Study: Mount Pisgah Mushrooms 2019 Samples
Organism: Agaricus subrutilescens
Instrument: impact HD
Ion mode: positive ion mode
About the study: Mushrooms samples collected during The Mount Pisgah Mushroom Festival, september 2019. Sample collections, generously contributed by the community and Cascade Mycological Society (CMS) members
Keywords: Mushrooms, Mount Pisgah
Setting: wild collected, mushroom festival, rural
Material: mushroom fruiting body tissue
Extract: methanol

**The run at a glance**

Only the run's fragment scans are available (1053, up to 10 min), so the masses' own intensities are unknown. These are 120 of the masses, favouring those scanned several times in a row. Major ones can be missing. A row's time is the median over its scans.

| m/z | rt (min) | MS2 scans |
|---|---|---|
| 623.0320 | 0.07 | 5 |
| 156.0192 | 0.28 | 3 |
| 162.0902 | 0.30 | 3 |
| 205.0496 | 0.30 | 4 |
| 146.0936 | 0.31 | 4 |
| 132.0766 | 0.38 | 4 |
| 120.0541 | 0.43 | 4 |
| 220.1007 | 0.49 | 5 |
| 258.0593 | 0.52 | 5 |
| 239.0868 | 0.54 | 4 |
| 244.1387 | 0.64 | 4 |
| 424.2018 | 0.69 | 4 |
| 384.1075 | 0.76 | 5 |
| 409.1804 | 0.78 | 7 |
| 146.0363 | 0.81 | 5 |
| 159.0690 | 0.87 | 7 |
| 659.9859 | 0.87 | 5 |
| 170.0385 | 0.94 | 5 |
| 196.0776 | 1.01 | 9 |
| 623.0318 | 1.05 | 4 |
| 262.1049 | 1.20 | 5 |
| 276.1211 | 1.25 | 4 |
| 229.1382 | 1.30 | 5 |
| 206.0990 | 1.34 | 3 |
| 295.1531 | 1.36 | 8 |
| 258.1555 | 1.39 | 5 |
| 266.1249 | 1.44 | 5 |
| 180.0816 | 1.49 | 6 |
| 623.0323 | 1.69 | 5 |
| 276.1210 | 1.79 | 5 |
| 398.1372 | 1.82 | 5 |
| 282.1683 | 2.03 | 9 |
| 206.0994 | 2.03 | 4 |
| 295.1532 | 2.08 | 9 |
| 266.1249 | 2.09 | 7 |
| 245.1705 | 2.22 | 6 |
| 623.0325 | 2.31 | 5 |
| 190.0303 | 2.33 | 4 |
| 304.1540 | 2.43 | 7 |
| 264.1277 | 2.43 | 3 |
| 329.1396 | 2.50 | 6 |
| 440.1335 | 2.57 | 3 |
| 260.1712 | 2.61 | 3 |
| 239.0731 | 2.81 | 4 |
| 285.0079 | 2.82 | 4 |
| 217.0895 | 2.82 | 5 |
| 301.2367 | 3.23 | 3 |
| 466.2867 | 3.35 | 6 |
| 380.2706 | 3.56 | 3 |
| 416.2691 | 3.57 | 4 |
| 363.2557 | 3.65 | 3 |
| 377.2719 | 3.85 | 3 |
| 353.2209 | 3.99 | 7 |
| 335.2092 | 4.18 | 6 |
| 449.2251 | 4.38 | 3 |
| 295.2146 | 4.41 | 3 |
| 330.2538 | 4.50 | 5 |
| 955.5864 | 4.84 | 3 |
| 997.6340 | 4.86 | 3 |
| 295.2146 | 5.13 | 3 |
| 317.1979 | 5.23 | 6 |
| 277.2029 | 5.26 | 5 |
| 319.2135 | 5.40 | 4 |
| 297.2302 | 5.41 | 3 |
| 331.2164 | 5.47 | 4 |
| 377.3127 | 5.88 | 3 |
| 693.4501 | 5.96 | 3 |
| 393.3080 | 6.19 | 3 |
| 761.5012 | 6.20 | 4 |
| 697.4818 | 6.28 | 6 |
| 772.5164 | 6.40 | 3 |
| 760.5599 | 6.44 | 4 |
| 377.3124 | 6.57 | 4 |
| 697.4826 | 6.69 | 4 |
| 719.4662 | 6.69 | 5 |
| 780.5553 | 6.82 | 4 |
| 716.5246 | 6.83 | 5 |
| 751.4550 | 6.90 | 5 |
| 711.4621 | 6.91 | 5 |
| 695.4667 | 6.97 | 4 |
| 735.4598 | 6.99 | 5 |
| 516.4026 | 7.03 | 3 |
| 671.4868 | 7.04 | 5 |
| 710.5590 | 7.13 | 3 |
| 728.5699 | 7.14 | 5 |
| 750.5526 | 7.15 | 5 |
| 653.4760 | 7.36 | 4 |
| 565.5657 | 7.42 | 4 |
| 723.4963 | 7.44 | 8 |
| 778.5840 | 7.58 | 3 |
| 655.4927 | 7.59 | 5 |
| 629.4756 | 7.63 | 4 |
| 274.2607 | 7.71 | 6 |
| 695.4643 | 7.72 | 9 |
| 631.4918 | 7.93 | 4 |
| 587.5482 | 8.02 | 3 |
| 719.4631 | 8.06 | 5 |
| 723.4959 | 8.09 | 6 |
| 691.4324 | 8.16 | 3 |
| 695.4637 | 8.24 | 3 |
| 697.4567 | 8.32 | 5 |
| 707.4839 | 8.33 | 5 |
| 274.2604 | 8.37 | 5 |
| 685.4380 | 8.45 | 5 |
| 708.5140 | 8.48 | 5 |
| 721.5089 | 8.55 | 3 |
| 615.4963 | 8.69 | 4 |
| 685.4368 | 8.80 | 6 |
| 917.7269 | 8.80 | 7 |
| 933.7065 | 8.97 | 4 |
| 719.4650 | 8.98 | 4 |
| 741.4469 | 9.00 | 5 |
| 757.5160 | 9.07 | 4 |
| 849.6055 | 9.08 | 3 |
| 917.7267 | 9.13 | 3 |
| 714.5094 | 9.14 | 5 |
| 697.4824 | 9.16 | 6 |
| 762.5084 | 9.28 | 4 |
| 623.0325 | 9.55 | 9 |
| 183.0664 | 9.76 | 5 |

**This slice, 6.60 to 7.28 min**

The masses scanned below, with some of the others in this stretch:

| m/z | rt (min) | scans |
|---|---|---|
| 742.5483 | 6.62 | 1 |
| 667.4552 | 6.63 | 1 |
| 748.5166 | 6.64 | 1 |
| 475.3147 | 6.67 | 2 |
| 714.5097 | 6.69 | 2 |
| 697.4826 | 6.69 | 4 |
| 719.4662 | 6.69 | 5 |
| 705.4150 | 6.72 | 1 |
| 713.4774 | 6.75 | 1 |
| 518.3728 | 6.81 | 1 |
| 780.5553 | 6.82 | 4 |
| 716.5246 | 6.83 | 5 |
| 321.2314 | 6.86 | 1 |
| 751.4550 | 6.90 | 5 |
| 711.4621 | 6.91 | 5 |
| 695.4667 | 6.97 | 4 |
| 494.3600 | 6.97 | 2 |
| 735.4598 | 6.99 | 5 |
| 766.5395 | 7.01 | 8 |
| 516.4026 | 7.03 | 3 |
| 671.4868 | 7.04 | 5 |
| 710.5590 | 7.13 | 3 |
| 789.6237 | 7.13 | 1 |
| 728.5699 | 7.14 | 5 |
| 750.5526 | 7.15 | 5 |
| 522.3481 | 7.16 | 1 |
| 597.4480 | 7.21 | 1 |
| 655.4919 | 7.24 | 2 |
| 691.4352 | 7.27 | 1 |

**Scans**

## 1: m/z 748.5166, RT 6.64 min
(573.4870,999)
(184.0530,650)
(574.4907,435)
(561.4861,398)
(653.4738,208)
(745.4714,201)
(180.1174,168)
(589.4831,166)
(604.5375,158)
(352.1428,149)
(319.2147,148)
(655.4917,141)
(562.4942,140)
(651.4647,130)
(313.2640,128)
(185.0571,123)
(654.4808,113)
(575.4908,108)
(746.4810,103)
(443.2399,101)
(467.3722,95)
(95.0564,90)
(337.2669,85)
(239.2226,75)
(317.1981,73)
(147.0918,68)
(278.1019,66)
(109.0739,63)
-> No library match. No formula scored well. Low-mass fragments fit 147.0918 C9H11N2+.

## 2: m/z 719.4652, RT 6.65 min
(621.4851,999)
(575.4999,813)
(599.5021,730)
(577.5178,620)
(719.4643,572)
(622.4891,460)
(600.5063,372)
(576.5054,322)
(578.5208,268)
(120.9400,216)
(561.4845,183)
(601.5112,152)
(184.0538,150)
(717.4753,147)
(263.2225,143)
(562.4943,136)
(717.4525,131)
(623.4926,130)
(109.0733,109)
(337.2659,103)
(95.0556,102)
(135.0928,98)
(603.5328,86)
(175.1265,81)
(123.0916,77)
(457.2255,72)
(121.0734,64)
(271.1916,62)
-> Likely formula C39H69O8P ([M+Na]+, ion C39H69NaO8P+). Likely class: Glycerophospholipids. A better scan would help confirm this.
Annotated peaks:
719.4643 precursor
621.4851 C39H66NaO4+ (H3PO4 lost)
599.5021 C37H68NaO4+
577.5178 C37H69O4+
561.4845 C34H66NaO4+
271.1916 C15H27O4+
263.2225 C14H31O4+

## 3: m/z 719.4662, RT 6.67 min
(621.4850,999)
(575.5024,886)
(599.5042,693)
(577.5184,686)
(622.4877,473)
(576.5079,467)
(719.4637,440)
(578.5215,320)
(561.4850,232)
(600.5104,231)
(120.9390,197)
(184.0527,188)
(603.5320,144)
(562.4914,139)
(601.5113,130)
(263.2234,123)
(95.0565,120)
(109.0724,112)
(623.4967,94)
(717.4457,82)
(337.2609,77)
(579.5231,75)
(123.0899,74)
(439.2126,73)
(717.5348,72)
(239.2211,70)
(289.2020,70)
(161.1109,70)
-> Likely formula C39H69O8P ([M+Na]+, ion C39H69NaO8P+). Likely class: Glycerophospholipids. A better scan would help confirm this.
Annotated peaks:
719.4637 precursor
621.4850 C39H66NaO4+ (H3PO4 lost)
599.5042 C37H68NaO4+
577.5184 C37H69O4+
289.2020 C15H29O5+
184.0527 C12H8O2+•

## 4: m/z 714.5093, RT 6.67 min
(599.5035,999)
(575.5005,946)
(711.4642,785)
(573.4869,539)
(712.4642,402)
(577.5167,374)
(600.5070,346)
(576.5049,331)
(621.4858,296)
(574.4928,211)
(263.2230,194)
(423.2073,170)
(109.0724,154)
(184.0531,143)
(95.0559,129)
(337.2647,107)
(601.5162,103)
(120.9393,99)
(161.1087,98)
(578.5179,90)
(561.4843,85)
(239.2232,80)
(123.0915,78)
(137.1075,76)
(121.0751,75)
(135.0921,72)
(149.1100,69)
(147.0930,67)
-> Level 3: PE 34:3 | C39H72NO8P | [M+H]+. Only the total of carbons and double bonds is known.
Annotated peaks:
621.4858 C34H70O7P+ (C5H3NO lost)
577.5167 C37H69O4+
575.5005 C37H67O4+
573.4869 C37H65O4+
263.2230 C14H31O4+

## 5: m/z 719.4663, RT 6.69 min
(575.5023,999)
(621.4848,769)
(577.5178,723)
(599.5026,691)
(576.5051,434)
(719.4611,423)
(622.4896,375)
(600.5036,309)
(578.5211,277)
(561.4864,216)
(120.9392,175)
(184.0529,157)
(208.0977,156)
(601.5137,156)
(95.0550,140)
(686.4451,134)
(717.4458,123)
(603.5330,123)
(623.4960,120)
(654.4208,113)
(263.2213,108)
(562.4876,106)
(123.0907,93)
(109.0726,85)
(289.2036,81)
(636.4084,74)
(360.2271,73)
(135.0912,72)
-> Likely formula C39H69O8P ([M+Na]+, ion C39H69NaO8P+). Likely class: Glycerophospholipids. A better scan would help confirm this.
Annotated peaks:
719.4611 precursor
621.4848 C39H66NaO4+ (H3PO4 lost)
599.5026 C37H68NaO4+
577.5178 C37H69O4+
263.2213 C14H31O4+
184.0529 C12H8O2+•

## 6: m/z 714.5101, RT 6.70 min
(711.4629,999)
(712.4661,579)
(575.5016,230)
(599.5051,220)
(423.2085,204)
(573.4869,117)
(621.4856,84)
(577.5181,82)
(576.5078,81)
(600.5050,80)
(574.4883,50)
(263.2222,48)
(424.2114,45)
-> Tentative composition C39H73NO8P+. Some main peaks are unassigned, so the spectrum may be mixed.

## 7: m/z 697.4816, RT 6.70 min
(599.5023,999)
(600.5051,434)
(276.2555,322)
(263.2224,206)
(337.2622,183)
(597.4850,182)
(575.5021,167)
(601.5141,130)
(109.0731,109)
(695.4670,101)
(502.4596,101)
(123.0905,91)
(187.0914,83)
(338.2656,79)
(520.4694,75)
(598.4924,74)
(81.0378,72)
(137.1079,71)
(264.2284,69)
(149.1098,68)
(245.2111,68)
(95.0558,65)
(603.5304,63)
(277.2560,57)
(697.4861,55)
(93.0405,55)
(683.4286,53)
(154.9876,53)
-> Appears at about the same time as scan 2, and the two masses fit one molecule, C39H69O8P, as [M+Na]+ there and [M+H]+ here. That would make the ion C39H70O8P+.
Annotated peaks:
697.4861 precursor
599.5023 C39H67O4+ (H3PO4 lost)
597.4850 C39H65O4+
575.5021 C37H67O4+
263.2224 C14H31O4+
245.2111 C14H29O3+

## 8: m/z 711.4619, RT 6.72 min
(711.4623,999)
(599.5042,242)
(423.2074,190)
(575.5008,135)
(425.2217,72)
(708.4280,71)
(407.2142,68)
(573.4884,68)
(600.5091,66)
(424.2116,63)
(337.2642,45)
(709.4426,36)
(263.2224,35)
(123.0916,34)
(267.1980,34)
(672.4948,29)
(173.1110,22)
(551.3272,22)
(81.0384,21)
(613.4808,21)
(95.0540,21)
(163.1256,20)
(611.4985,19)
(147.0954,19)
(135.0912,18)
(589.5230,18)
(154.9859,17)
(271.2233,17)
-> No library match. No formula scored well. Low-mass fragments fit 135.0912 C8H11N2+, 123.0916 C7H11N2+.

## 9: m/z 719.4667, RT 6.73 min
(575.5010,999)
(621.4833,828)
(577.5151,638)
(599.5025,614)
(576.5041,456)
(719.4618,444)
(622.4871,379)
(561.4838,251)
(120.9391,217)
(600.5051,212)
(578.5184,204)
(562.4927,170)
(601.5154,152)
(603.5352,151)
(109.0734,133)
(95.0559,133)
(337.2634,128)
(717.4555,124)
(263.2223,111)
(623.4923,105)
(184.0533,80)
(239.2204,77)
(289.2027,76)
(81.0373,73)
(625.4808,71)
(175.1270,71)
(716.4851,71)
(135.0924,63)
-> Tentative composition C39H69NaO8P+. A better scan would help confirm this.

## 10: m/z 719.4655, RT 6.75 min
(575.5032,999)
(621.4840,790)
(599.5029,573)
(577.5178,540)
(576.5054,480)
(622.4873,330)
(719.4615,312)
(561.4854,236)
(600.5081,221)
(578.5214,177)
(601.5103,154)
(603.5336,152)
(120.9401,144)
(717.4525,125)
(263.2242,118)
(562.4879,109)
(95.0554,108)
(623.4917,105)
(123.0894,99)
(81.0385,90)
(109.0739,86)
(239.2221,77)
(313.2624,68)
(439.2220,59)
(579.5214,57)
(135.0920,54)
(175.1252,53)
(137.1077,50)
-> Likely formula C39H69O8P ([M+Na]+, ion C39H69NaO8P+). Likely class: Glycerophospholipids. A better scan would help confirm this.
Annotated peaks:
719.4615 precursor
621.4840 C39H66NaO4+ (H3PO4 lost)
599.5029 C37H68NaO4+
577.5178 C37H69O4+

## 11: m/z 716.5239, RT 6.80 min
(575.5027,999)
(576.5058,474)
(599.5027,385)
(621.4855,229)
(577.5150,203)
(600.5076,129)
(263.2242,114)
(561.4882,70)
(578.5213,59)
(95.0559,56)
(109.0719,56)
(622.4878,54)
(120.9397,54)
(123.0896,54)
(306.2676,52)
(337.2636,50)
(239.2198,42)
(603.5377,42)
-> Fragments are those of a phosphatidylethanolamine. Mass fits PE 34:2, C39H74NO8P, as [M+H]+. Sum composition; the individual chains are not resolved.
Annotated peaks:
621.4855 C34H70O7P+ (C5H5NO lost)
575.5027 C37H67O4+
561.4882 C36H65O4+
263.2242 C17H29NO+•

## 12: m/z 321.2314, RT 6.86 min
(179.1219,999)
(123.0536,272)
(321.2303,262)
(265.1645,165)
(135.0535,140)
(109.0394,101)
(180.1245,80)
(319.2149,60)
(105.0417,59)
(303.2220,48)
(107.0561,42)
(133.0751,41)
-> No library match. Formula candidates: C14H33N4O2S+, score 0.09. Low-mass fragments fit 109.0394 C5H5N2O+.

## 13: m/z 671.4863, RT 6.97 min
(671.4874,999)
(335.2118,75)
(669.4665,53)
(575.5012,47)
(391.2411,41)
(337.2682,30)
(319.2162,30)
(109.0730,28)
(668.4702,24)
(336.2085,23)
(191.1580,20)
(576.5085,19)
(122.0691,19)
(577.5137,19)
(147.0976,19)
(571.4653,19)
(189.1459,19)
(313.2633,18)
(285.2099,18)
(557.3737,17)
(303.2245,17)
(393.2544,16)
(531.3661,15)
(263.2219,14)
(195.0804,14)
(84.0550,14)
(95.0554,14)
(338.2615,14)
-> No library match. No formula scored well. Low-mass fragments fit 84.0550 C3H6N3+.

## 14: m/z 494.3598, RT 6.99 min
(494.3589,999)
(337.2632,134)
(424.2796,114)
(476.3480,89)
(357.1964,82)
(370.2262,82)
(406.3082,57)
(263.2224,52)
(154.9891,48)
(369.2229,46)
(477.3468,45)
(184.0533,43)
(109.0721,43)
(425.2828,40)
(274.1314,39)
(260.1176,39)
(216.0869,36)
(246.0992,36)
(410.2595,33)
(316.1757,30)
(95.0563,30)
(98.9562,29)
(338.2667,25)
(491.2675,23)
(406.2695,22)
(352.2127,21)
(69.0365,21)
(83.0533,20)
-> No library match. No formula scored well. Losses from the precursor: H2O to 476.3480.

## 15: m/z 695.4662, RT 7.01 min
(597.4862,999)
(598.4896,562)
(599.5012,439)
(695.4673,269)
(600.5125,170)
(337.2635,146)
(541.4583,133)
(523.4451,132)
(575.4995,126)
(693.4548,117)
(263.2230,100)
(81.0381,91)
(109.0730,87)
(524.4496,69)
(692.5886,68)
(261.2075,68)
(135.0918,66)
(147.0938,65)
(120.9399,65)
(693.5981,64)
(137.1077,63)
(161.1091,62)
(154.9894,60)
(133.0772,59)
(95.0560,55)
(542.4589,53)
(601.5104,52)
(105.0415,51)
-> Likely the lipid PA 34:2 (C37H69O8P, [M+Na]+). A better scan would help confirm this.
Annotated peaks:
695.4673 precursor
599.5012 C37H68NaO4+ (HO4P lost)
597.4862 C37H66NaO4+ (H3PO4 lost)
575.4995 C35H68NaO4+
541.4583 C34H62NaO3+
263.2230 C14H31O4+
261.2075 C14H29O4+
154.9894 C6H4O3P+

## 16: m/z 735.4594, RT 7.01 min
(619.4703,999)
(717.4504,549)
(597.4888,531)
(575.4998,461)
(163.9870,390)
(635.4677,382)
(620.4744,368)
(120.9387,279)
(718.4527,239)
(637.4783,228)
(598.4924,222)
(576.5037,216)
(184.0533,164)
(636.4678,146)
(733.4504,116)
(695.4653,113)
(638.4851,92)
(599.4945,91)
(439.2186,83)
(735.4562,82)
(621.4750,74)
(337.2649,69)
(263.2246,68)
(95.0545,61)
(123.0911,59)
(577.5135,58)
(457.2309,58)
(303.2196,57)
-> Tentative composition C39H69NaO9P+. A better scan would help confirm this.

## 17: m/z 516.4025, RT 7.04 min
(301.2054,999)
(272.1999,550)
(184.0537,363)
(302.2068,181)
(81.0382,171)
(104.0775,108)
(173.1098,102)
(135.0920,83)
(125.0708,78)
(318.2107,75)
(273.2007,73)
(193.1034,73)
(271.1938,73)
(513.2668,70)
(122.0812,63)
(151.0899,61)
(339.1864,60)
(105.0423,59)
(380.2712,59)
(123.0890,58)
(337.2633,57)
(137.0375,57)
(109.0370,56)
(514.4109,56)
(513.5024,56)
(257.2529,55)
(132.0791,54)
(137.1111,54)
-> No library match. No formula scored well. Low-mass fragments fit 135.0920 C8H11N2+, 122.0812 C4H12NO3+.

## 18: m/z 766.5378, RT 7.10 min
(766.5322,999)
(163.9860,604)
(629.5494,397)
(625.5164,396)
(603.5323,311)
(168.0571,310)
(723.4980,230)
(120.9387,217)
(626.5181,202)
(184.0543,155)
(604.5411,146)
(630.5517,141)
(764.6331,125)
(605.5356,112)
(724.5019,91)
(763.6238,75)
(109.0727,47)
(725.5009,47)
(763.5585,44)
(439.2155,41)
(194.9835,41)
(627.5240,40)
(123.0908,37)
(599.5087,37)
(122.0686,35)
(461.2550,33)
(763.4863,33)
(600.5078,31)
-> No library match. No formula scored well. Losses from the precursor: C2H8NO4P to 625.5164. Low-mass fragments fit 123.0908 C7H11N2+.

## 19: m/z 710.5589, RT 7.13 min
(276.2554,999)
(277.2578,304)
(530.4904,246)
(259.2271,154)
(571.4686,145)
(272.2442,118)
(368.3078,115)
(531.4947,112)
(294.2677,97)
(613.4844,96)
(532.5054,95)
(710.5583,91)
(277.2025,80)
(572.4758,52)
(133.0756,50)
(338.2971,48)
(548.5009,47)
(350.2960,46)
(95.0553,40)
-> Tentative composition C41H76NO8+. A better scan would help confirm this.

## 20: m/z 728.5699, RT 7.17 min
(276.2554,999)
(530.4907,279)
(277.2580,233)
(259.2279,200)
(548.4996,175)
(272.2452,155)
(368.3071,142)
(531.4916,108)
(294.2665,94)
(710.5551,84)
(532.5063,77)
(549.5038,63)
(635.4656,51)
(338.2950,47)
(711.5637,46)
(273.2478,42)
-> Tentative composition C41H78NO9+. A better scan would help confirm this.

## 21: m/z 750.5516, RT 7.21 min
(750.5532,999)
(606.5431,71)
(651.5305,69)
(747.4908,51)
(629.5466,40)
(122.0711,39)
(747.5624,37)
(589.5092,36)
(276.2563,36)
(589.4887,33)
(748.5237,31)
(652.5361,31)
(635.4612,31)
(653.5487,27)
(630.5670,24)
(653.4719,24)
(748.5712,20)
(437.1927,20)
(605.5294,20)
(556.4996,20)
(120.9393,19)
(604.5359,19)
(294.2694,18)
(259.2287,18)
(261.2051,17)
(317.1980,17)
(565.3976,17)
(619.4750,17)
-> Likely formula C41H77NO9 ([M+Na]+, ion C41H77NNaO9+). A better scan would help confirm this.
Annotated peaks:
750.5532 precursor
630.5670 C37H76NO6+
629.5466 C39H74NaO4+
619.4750 C34H67O9+
589.5092 C37H67NO4+•
317.1980 C19H27NO3+•
261.2051 C14H29O4+
259.2287 C18H29N+•

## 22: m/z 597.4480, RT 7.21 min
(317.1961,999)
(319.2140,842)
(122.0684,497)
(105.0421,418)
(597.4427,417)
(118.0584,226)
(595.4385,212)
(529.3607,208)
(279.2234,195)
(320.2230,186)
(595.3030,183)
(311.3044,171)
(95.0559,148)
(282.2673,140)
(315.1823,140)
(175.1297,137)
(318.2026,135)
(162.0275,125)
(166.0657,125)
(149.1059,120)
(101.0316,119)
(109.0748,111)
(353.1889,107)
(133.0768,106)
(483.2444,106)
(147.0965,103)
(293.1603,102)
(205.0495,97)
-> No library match. No formula scored well.

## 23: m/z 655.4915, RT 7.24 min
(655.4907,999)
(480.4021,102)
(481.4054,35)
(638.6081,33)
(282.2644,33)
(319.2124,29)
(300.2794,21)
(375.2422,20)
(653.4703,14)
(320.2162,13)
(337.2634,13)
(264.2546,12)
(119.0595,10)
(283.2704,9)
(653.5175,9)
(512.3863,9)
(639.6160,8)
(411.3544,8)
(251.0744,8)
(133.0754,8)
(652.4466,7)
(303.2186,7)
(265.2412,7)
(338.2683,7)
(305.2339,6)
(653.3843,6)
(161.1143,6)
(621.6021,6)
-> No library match. No formula scored well. Low-mass fragments fit 133.0754 C8H9N2+, 119.0595 C7H7N2+.

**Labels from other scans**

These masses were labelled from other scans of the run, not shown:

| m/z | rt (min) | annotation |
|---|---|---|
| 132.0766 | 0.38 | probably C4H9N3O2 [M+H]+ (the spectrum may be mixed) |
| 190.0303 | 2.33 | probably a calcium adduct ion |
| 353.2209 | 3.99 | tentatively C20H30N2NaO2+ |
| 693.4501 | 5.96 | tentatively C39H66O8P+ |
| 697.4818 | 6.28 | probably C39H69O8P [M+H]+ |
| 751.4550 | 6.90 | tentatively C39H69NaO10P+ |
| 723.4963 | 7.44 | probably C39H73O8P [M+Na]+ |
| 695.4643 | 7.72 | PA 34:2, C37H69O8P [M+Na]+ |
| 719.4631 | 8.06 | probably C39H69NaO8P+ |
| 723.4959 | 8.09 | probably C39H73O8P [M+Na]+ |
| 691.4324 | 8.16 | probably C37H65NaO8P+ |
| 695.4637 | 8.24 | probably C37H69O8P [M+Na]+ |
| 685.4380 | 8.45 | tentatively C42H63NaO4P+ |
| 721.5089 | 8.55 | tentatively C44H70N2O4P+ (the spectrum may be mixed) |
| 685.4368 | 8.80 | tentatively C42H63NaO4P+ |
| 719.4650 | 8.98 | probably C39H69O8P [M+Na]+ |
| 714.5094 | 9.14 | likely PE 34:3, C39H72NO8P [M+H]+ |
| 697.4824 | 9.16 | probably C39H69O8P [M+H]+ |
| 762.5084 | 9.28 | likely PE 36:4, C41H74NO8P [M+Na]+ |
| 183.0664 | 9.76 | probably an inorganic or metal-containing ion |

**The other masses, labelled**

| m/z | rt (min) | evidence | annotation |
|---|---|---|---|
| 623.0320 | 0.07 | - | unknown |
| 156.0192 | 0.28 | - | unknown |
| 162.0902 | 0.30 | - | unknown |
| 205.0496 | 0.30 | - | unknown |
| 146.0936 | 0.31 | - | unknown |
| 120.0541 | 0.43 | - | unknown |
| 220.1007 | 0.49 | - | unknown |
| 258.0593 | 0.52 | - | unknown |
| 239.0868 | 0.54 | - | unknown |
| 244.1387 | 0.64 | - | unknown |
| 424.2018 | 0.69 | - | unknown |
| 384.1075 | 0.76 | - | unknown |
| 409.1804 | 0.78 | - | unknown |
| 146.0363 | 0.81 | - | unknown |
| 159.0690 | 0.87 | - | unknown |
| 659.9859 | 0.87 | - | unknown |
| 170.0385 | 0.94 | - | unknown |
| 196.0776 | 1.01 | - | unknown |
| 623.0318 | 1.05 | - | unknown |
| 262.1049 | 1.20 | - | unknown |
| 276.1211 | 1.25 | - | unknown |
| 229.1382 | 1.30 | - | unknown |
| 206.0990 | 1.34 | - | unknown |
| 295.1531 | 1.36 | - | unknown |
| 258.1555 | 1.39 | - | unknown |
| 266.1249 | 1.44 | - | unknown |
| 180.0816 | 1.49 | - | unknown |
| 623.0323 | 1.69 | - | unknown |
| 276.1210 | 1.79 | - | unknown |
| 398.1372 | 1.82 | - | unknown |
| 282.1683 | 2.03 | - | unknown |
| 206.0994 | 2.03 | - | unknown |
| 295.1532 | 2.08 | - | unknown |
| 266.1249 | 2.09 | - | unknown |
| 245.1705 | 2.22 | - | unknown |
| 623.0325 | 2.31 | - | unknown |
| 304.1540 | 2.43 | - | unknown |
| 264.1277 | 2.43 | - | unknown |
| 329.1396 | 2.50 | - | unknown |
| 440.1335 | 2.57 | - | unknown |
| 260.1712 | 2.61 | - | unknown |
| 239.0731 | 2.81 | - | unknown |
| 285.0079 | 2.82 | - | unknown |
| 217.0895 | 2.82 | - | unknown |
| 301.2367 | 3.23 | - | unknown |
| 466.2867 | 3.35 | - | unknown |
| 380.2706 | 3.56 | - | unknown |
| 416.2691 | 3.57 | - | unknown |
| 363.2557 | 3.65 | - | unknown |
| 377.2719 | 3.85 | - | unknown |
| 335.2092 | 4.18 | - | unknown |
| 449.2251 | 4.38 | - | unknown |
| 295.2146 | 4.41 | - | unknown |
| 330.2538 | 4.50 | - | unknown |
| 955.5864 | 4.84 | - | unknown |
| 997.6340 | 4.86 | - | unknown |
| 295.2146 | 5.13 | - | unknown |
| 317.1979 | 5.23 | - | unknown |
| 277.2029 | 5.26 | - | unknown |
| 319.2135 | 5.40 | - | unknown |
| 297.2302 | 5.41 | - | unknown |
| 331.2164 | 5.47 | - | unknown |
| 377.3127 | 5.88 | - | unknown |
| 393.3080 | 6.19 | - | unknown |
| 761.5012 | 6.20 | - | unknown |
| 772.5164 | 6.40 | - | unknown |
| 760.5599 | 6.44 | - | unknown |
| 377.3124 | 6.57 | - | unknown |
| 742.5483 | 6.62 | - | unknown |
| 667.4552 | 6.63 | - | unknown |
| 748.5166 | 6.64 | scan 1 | unknown |
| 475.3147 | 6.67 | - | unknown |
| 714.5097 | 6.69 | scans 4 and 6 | PE 34:3, C39H72NO8P [M+H]+ |
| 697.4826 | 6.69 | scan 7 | probably C39H69O8P [M+H]+ |
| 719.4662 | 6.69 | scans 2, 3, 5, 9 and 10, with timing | probably [M+Na]+ of the molecule that gives 697.4826 (C39H69O8P) |
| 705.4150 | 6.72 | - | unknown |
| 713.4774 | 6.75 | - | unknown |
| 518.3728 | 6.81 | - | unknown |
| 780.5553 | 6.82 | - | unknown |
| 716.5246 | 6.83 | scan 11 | PE 34:2, C39H74NO8P [M+H]+ |
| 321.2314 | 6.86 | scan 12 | unknown |
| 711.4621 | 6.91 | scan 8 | unknown |
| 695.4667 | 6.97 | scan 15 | likely PA 34:2, C37H69O8P [M+Na]+ |
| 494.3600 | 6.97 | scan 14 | unknown |
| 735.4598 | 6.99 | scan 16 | tentatively C39H69NaO9P+ |
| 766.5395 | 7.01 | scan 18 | unknown |
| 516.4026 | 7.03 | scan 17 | unknown |
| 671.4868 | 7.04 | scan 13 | unknown |
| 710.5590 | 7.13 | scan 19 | tentatively C41H76NO8+ |
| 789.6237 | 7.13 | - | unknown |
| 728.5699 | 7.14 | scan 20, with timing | probably [M+H]+ of the molecule that gives 750.5526 (C41H77NO9) |
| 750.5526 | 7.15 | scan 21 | probably C41H77NO9 [M+Na]+ |
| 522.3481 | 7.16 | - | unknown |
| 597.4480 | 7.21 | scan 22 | unknown |
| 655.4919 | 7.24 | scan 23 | unknown |
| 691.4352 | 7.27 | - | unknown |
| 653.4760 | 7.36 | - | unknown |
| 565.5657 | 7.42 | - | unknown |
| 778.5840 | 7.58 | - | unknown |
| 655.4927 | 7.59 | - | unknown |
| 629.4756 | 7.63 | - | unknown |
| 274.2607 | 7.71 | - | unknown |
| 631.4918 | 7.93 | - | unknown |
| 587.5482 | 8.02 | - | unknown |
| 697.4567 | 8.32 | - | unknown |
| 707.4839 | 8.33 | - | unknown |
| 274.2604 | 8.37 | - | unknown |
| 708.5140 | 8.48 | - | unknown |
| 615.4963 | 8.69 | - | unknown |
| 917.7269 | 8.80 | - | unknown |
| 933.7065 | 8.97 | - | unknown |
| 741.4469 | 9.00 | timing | probably [M+2Na-H]+ of the molecule that gives 719.4650 (C39H69O8P) |
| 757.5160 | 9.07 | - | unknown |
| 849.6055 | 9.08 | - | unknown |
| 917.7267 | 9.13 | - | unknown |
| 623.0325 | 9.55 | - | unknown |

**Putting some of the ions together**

- At 6.69 min, 2 masses probably come from one molecule, C39H69O8P: 697.4826 [M+H]+ and 719.4662 [M+Na]+.
- At 7.15 min, 2 masses probably come from one molecule, C41H77NO9: 750.5526 [M+Na]+ and 728.5699 [M+H]+.
- At 8.98 min, 2 masses probably come from one molecule, C39H69O8P: 719.4650 [M+Na]+ and 741.4469 [M+2Na-H]+.